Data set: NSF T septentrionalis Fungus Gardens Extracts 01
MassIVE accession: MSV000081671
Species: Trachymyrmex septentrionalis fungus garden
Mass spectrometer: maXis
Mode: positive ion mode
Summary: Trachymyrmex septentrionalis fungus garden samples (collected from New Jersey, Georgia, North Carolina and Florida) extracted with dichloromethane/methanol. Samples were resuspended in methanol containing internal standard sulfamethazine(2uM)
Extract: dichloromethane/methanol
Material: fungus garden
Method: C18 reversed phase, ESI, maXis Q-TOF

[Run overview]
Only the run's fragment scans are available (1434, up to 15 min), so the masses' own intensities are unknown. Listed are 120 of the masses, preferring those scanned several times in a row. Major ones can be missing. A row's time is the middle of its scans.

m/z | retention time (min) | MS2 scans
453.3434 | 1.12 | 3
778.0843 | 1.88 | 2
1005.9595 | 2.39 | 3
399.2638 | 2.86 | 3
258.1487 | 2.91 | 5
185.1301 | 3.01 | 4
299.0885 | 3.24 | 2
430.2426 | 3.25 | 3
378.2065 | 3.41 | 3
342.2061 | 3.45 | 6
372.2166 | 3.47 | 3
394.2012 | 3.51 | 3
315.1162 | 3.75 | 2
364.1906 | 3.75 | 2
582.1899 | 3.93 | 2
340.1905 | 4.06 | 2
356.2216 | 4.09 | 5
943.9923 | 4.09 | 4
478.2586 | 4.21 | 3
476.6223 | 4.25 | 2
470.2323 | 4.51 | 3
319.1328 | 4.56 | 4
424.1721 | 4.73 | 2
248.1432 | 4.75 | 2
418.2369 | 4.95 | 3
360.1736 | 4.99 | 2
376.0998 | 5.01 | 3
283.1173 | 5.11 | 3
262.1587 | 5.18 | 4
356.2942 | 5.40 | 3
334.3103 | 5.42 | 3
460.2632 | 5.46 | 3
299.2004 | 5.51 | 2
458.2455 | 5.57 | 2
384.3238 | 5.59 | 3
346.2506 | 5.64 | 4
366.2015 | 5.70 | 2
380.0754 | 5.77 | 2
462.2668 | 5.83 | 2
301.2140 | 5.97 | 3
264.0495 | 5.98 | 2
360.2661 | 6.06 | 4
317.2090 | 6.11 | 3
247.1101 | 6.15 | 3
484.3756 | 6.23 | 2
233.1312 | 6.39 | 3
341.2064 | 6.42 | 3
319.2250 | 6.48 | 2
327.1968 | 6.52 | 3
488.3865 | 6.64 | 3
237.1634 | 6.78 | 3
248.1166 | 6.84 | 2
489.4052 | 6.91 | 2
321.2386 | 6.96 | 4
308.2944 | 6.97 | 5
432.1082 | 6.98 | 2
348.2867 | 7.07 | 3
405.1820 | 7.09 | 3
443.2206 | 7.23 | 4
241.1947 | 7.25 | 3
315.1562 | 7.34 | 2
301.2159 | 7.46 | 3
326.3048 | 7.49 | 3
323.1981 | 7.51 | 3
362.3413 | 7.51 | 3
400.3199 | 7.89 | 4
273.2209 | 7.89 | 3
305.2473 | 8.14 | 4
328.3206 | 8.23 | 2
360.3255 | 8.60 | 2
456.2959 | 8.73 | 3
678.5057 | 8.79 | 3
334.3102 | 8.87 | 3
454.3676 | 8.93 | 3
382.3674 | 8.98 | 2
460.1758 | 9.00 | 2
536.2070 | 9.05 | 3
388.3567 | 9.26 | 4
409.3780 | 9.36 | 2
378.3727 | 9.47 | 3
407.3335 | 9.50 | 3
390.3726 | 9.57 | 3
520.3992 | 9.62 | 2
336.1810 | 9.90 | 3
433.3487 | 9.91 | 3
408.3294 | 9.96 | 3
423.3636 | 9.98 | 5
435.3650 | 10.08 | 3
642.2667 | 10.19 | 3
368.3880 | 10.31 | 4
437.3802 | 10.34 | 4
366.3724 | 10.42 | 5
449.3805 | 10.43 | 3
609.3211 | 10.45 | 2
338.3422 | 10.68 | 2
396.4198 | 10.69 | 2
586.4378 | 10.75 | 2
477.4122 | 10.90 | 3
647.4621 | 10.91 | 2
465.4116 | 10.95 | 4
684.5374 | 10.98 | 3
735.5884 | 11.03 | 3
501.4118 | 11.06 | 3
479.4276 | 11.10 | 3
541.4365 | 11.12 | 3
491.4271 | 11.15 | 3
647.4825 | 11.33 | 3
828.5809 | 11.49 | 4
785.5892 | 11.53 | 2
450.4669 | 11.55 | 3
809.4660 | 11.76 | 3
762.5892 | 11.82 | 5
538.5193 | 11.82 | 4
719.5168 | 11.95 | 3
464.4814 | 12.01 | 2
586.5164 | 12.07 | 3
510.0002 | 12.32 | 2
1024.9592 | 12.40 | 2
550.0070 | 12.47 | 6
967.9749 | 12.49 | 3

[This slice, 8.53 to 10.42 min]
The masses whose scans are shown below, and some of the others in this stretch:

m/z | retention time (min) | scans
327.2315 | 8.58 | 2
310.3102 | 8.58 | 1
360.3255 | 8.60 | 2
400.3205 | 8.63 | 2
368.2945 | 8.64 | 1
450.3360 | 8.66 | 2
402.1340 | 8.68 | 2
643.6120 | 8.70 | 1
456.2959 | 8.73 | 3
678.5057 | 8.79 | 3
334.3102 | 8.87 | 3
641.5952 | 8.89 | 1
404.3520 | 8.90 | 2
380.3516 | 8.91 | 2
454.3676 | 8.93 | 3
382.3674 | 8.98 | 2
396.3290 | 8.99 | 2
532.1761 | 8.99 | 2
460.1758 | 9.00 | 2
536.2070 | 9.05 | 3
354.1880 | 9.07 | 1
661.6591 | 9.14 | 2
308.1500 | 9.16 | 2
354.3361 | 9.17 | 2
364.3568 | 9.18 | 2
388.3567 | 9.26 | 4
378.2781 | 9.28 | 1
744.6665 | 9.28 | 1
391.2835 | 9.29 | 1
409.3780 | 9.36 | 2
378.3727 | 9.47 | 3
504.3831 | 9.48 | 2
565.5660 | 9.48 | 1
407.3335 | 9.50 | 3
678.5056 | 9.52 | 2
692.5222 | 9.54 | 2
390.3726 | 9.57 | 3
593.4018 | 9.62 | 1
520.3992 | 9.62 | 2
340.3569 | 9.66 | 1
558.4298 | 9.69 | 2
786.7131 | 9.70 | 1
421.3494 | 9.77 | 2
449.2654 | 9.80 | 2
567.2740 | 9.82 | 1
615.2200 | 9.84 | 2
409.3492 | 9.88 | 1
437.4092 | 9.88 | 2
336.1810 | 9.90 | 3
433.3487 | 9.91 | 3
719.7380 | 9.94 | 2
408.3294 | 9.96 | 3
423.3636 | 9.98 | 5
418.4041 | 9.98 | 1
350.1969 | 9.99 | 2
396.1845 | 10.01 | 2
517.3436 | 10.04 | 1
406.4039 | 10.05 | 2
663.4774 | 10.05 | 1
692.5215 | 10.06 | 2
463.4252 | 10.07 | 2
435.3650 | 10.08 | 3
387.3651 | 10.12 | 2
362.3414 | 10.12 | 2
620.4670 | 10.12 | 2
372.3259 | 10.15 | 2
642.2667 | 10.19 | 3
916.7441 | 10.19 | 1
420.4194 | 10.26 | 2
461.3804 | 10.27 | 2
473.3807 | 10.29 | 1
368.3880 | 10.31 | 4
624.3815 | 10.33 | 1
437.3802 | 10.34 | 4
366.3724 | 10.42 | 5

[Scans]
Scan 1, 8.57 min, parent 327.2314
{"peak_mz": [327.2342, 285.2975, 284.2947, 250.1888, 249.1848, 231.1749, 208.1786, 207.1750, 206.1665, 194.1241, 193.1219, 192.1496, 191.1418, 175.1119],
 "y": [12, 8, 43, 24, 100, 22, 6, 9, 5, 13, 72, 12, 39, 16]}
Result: Ion formula probably C22H31O2+.
Fragment ions:
m/z 327.2342 C22H31O2+ (precursor)
m/z 249.1848 C16H25O2+
m/z 231.1749 C16H23O+
m/z 207.1750 C14H23O+
m/z 193.1219 C12H17O2+
m/z 175.1119 C12H15O+

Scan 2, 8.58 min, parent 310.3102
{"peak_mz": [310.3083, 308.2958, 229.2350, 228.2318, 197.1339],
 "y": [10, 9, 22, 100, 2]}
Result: Ion C20H40NO+, likely [M+H]+ of C20H39NO; structure open. This scan alone may not settle the call.
Fragment ions:
m/z 310.3083 C20H40NO+ (precursor)
m/z 228.2318 C14H30NO+
Candidates for C20H39NO [M+H]+, with the chance of each:
N-cyclohexyltetradecanamide, CCCCCCCCCCCCCC(=O)NC1CCCCC1 (0.28)
something else (0.72)

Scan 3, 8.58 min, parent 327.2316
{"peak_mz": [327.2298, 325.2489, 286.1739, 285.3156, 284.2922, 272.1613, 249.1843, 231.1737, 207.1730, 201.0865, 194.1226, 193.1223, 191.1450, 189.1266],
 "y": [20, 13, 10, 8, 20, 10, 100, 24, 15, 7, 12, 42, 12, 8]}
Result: The ion is C22H31O2+.
Fragment ions:
m/z 327.2298 C22H31O2+ (precursor)
m/z 249.1843 C16H25O2+
m/z 231.1737 C16H23O+
m/z 193.1223 C12H17O2+
m/z 189.1266 C13H17O+

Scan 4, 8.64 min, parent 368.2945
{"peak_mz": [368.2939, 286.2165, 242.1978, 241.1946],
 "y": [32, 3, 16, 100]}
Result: The ion is C25H38NO+.
Fragment ions:
m/z 241.1946 C18H25+

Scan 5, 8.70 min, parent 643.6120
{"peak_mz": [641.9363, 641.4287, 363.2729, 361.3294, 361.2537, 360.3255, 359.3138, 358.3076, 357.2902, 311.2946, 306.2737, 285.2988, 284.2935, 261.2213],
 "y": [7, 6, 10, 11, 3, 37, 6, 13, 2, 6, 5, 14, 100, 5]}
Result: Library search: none. Formula candidates: C42H79N2O2+, score 0.25.

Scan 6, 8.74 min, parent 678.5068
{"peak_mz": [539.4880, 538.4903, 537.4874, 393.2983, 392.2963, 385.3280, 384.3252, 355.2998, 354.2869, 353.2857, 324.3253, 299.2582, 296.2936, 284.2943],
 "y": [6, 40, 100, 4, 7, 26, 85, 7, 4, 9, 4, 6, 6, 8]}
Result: PE 31:0, C36H72NO8P, [M+H]+; phosphatidylethanolamine by its class-specific fragments.
Fragment ions:
m/z 537.4874 C34H65O4+
m/z 355.2998 C25H39O+
m/z 299.2582 C18H35O3+
m/z 296.2936 C19H38NO+
m/z 284.2943 C18H38NO+

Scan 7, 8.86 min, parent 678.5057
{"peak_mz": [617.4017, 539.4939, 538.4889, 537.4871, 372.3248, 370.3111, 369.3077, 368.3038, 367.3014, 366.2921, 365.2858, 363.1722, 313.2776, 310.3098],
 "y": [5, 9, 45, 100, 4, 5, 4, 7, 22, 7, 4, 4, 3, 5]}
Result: Lipid: PE 31:0 (C36H72NO8P, [M+H]+).
Fragment ions:
m/z 537.4871 C34H65O4+
m/z 372.3248 C25H42NO+
m/z 370.3111 C25H40NO+
m/z 310.3098 C20H40NO+

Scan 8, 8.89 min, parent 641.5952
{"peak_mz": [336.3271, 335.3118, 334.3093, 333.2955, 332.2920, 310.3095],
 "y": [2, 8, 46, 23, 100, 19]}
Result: The ion is C40H78N2NaO2+.
Fragment ions:
m/z 332.2920 C20H39NNaO+
m/z 310.3095 C20H40NO+

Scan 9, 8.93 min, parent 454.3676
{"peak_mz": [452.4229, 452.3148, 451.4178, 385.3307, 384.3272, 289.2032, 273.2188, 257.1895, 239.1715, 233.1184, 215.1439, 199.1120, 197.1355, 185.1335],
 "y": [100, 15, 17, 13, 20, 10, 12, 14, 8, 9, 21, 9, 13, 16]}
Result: Ion formula probably C30H48NO2+.

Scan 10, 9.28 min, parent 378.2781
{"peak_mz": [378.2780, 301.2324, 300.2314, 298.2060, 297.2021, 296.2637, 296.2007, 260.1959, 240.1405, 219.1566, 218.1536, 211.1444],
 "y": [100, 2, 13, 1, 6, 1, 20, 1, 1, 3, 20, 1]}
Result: Ion C26H36NO+, likely [M+H]+ of C26H35NO; structure open.
Fragment ions:
m/z 378.2780 C26H36NO+ (precursor)
m/z 300.2314 C20H30NO+
m/z 296.2007 C20H26NO+
m/z 218.1536 C14H20NO+
Candidates for C26H35NO [M+H]+, with the chance of each:
CC(C)(C)c1cc(C=NC2CCCCC2)c(O)c(C(C)(C)c2ccccc2)c1 (0.15)
something else (0.85)

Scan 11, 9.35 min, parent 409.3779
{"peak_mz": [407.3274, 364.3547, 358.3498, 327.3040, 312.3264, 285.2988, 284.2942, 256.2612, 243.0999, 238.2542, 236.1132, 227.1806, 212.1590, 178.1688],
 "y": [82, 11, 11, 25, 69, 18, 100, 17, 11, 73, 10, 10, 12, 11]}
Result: Ion formula probably C25H49N2O2+.

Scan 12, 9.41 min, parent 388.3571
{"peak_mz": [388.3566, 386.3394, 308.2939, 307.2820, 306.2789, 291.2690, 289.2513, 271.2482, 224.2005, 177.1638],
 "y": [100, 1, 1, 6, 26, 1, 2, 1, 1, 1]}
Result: The ion is C26H46NO+.
Fragment ions:
m/z 388.3566 C26H46NO+ (precursor)
m/z 306.2789 C20H36NO+
m/z 289.2513 C20H33O+
Candidates for C26H45NO [M+H]+, with the chance of each:
CC(C)C1CCC2C(CCC3C(C)(C(=O)NC4CCCCC4)CCCC23C)C1 (0.16)
N,2,2,2-tetracyclohexylacetamide, O=C(NC1CCCCC1)C(C1CCCCC1)(C1CCCCC1)C1CCCCC1 (0.05)
CC(C1CCCCN1)C1CCC2C3CCC4CC(O)CCC4(C)C3CCC12C (0.03)
something else (0.76)

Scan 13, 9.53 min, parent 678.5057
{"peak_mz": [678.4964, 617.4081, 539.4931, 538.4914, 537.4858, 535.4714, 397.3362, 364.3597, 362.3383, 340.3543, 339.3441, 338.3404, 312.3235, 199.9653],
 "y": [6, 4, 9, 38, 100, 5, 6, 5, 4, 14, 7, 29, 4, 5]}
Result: Level 3: PE 31:0 | C36H72NO8P | [M+H]+.
Fragment ions:
m/z 537.4858 C34H65O4+
m/z 535.4714 C34H63O4+
m/z 338.3404 C22H44NO+

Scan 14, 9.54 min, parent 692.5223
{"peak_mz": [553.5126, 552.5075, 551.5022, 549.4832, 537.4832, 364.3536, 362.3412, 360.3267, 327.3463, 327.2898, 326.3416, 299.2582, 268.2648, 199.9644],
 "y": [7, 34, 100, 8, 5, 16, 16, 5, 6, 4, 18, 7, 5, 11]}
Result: Level 3: PE 32:0 | C37H74NO8P | [M+H]+.
Fragment ions:
m/z 551.5022 C35H67O4+
m/z 362.3412 C24H44NO+
m/z 360.3267 C24H42NO+
m/z 327.2898 C20H39O3+
m/z 326.3416 C21H44NO+
m/z 299.2582 C18H35O3+

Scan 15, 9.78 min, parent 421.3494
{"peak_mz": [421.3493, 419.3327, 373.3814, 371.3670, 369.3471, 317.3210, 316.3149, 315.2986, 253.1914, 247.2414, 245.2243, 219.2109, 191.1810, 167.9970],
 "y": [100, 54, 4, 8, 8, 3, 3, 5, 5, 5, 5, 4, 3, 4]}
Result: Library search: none. Formula candidates: C27H49OS+, score 0.24.

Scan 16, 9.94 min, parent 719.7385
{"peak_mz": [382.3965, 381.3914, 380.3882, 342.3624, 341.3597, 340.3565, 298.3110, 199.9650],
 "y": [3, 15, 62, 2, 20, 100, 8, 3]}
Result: Ion formula probably C47H95N2O2+.
Fragment ions:
m/z 380.3882 C25H50NO+
m/z 340.3565 C22H46NO+
m/z 298.3110 C19H40NO+
Candidates for C47H94N2O2 [M+H]+, with the chance of each:
N-[1-(docosanoylamino)propyl]docosanamide, CCCCCCCCCCCCCCCCCCCCCC(=O)NC(CC)NC(=O)CCCCCCCCCCCCCCCCCCCCC (0.36)
something else (0.64)

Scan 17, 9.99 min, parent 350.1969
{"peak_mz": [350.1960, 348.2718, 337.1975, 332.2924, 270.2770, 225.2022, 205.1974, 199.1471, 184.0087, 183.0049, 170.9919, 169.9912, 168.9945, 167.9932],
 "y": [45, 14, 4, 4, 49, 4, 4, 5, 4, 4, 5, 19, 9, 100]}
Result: Ion C20H32NS2+, likely [M+H]+ of C20H31NS2; structure open. This scan alone may not settle the call.
Fragment ions:
m/z 350.1960 C20H32NS2+ (precursor)
m/z 199.1471 C15H19+
m/z 167.9932 C7H6NS2+
Candidates for C20H31NS2 [M+H]+, with the chance of each:
CCCCCCCCCCCCCSc1nc2ccccc2s1 (in silico) (0.12)
something else (0.88)

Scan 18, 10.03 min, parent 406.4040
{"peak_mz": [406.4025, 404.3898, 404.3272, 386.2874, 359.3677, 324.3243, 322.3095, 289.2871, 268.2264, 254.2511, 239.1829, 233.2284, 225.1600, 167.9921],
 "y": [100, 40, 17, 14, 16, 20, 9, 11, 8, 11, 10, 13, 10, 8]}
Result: Ion formula probably C27H52NO+.

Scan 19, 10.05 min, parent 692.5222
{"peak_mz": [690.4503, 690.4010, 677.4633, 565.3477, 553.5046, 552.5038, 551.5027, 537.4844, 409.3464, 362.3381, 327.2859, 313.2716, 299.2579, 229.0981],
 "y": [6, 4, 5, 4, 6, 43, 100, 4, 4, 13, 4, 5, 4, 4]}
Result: Fragments are those of a phosphatidylethanolamine. Mass fits PE 32:0, C37H74NO8P, as [M+H]+. Only the total of carbons and double bonds is known.
Fragment ions:
m/z 551.5027 C35H67O4+
m/z 299.2579 C18H35O3+

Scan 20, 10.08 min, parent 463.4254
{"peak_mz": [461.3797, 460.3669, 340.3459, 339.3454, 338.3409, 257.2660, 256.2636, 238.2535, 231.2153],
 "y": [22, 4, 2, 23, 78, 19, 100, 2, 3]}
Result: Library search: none. Formula candidates: C29H55N2O2+, score 0.53. The first would be C29H54N2O2 as [M+H]+. Assuming C29H55N2O2+: assigned product ions: 338.3409 C22H44NO+, 256.2636 C16H34NO+.

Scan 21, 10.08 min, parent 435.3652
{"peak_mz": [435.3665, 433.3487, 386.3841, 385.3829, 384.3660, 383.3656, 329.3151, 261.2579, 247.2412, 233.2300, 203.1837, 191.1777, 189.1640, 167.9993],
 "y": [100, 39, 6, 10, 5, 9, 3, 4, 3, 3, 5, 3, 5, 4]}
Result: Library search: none. Formula candidates: C28H51OS+, score 0.09.

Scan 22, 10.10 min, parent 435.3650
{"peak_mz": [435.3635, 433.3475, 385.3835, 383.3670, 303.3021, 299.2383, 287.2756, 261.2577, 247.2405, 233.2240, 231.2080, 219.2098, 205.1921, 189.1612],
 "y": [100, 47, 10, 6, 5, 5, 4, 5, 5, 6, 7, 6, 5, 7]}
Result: Ion formula probably C28H51OS+.

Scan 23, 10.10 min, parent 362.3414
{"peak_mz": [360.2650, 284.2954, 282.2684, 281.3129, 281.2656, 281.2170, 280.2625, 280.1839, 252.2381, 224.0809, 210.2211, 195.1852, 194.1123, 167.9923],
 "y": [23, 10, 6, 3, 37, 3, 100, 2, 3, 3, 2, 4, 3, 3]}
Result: Ion C24H44NO+, likely [M+H]+ of C24H43NO; structure open.
Fragment ions:
m/z 284.2954 C18H38NO+
m/z 280.2625 C18H34NO+

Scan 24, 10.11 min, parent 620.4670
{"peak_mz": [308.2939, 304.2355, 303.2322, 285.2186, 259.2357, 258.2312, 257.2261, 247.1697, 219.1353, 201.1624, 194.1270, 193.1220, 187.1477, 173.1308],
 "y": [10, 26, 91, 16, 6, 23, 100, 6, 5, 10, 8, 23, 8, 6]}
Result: Ion C40H62NO4+, likely [M+NH4]+ of C40H58O4; structure open.
Fragment ions:
m/z 308.2939 C20H38NO+
m/z 303.2322 C20H31O2+
m/z 257.2261 C19H29+
m/z 247.1697 C16H23O2+
m/z 193.1220 C12H17O2+
m/z 187.1477 C14H19+

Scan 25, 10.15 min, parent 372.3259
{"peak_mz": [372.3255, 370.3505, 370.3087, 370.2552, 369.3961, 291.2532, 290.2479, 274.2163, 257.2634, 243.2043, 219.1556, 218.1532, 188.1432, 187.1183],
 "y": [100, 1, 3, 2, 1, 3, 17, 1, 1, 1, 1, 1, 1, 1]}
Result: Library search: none. Formula candidates: C25H42NO+, score 0.57. The first would be C25H41NO as [M+H]+. Assuming C25H42NO+: assigned product ions: 290.2479 C19H32NO+, 274.2163 C18H28NO+, 218.1532 C14H20NO+.

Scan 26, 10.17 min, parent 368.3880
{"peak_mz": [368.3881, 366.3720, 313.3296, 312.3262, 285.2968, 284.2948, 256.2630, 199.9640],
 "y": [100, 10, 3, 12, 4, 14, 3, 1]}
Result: Ion C24H50NO+, likely [M+H]+ of C24H49NO; structure open.
Fragment ions:
m/z 368.3881 C24H50NO+ (precursor)
m/z 312.3262 C20H42NO+
m/z 284.2948 C18H38NO+
m/z 256.2630 C16H34NO+
Candidates for C24H49NO [M+H]+, with the chance of each:
N-hexyloctadecanamide, CCCCCCCCCCCCCCCCCC(=O)NCCCCCC (0.20)
something else (0.80)

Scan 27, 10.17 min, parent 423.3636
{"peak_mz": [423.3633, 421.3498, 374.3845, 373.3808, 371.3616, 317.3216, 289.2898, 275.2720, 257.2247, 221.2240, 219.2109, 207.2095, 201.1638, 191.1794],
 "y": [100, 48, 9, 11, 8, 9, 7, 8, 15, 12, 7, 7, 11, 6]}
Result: Ion formula probably C30H47O+. This scan alone may not settle the call.

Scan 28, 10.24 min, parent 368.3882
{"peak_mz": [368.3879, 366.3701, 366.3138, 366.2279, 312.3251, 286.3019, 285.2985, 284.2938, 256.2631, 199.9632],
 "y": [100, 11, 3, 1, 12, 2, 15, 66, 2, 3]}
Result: Ion C24H50NO+, likely [M+H]+ of C24H49NO; structure open. This scan alone may not settle the call.
Fragment ions:
m/z 368.3879 C24H50NO+ (precursor)
m/z 312.3251 C20H42NO+
m/z 284.2938 C18H38NO+

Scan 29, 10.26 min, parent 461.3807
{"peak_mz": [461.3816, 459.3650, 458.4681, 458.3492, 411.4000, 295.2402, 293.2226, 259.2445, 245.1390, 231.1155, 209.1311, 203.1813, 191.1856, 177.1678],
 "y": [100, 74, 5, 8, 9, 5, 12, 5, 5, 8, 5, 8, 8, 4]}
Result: Ion formula probably C30H53OS+.

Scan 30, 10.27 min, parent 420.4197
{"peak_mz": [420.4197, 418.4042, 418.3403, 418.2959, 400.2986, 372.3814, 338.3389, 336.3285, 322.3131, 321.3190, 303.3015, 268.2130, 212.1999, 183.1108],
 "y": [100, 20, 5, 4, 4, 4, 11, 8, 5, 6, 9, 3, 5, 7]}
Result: Ion formula probably C28H54NO+.

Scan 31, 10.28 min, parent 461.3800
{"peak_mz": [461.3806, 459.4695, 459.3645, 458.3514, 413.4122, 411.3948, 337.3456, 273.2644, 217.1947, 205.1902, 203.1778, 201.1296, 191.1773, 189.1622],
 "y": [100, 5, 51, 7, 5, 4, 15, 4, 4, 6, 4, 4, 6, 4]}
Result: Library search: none. Formula candidates: C30H53OS+, score 0.16.

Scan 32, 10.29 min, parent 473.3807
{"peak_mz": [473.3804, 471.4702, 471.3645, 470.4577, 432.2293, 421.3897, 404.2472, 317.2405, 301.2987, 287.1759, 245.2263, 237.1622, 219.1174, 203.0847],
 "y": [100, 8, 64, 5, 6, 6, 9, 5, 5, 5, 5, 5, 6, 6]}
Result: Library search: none. Formula candidates: C31H53OS+, score 0.17.

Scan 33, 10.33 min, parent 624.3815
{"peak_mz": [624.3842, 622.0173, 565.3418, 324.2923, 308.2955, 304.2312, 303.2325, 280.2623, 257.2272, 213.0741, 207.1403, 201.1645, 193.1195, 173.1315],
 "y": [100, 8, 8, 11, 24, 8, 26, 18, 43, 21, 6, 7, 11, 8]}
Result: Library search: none. Formula: undetermined.

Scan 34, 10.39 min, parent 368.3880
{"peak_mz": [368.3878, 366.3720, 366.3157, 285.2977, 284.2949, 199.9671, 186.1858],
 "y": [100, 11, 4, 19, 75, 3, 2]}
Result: Ion C24H50NO+, likely [M+H]+ of C24H49NO; structure open.
Fragment ions:
m/z 368.3878 C24H50NO+ (precursor)
m/z 284.2949 C18H38NO+
Candidates for C24H49NO [M+H]+, with the chance of each:
N-hexyloctadecanamide, CCCCCCCCCCCCCCCCCC(=O)NCCCCCC (0.20)
something else (0.80)

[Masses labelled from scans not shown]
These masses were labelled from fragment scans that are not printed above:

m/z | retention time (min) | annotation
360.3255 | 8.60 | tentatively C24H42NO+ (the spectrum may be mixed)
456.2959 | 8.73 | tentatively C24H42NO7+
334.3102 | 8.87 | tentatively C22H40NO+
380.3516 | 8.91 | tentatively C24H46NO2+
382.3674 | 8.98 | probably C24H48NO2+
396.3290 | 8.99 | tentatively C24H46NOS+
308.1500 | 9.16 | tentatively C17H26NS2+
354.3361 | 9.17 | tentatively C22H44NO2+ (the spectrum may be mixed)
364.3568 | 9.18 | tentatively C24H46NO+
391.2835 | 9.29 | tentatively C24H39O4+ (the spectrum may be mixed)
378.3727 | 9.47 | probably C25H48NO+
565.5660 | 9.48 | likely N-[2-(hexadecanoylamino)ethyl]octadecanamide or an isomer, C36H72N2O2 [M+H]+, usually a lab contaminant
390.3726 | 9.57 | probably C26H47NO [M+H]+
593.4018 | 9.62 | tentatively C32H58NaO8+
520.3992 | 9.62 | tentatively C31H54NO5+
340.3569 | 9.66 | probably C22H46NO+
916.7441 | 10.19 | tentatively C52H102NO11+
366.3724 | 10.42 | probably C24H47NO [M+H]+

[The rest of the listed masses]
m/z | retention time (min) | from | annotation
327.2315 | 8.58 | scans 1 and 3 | tentatively C22H31O2+
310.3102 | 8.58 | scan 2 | probably C20H39NO [M+H]+
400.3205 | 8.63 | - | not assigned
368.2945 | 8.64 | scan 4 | C25H38NO+
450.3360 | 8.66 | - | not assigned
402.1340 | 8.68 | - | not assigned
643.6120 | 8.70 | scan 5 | not assigned
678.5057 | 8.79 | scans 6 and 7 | PE 31:0, C36H72NO8P [M+H]+
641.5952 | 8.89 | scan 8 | C40H78N2NaO2+
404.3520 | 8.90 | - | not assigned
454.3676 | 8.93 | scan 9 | tentatively C30H48NO2+
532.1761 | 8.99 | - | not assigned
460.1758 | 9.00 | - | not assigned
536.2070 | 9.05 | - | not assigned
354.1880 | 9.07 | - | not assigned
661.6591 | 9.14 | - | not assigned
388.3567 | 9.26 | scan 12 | C26H46NO+
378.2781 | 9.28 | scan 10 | probably C26H35NO [M+H]+
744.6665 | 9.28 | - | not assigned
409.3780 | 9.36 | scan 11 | tentatively C25H49N2O2+
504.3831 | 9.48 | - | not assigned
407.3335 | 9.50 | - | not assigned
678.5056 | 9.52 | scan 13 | PE 31:0, C36H72NO8P [M+H]+
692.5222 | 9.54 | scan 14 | PE 32:0, C37H74NO8P [M+H]+
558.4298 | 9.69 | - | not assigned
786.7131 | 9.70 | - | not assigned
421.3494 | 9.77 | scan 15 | not assigned
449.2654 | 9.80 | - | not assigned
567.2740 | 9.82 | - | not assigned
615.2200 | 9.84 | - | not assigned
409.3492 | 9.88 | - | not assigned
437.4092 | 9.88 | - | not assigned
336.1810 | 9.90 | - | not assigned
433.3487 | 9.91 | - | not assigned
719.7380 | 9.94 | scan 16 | tentatively C47H95N2O2+
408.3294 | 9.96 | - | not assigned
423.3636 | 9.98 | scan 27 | tentatively C30H47O+
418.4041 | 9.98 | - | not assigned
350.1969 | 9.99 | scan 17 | probably C20H31NS2 [M+H]+
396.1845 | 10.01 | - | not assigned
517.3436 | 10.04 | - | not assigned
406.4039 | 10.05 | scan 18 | tentatively C27H52NO+
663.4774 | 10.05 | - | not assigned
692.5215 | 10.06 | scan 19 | PE 32:0, C37H74NO8P [M+H]+
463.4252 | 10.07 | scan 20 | not assigned
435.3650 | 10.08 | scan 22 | tentatively C28H51OS+
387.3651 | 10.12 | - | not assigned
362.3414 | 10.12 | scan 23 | probably C24H43NO [M+H]+
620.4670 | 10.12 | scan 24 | probably C40H58O4 [M+NH4]+
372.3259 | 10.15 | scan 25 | not assigned
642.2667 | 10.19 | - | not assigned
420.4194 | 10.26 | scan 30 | tentatively C28H54NO+
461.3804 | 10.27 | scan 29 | tentatively C30H53OS+
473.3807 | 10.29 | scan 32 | not assigned
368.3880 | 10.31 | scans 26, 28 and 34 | probably C24H49NO [M+H]+
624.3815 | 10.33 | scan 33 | not assigned
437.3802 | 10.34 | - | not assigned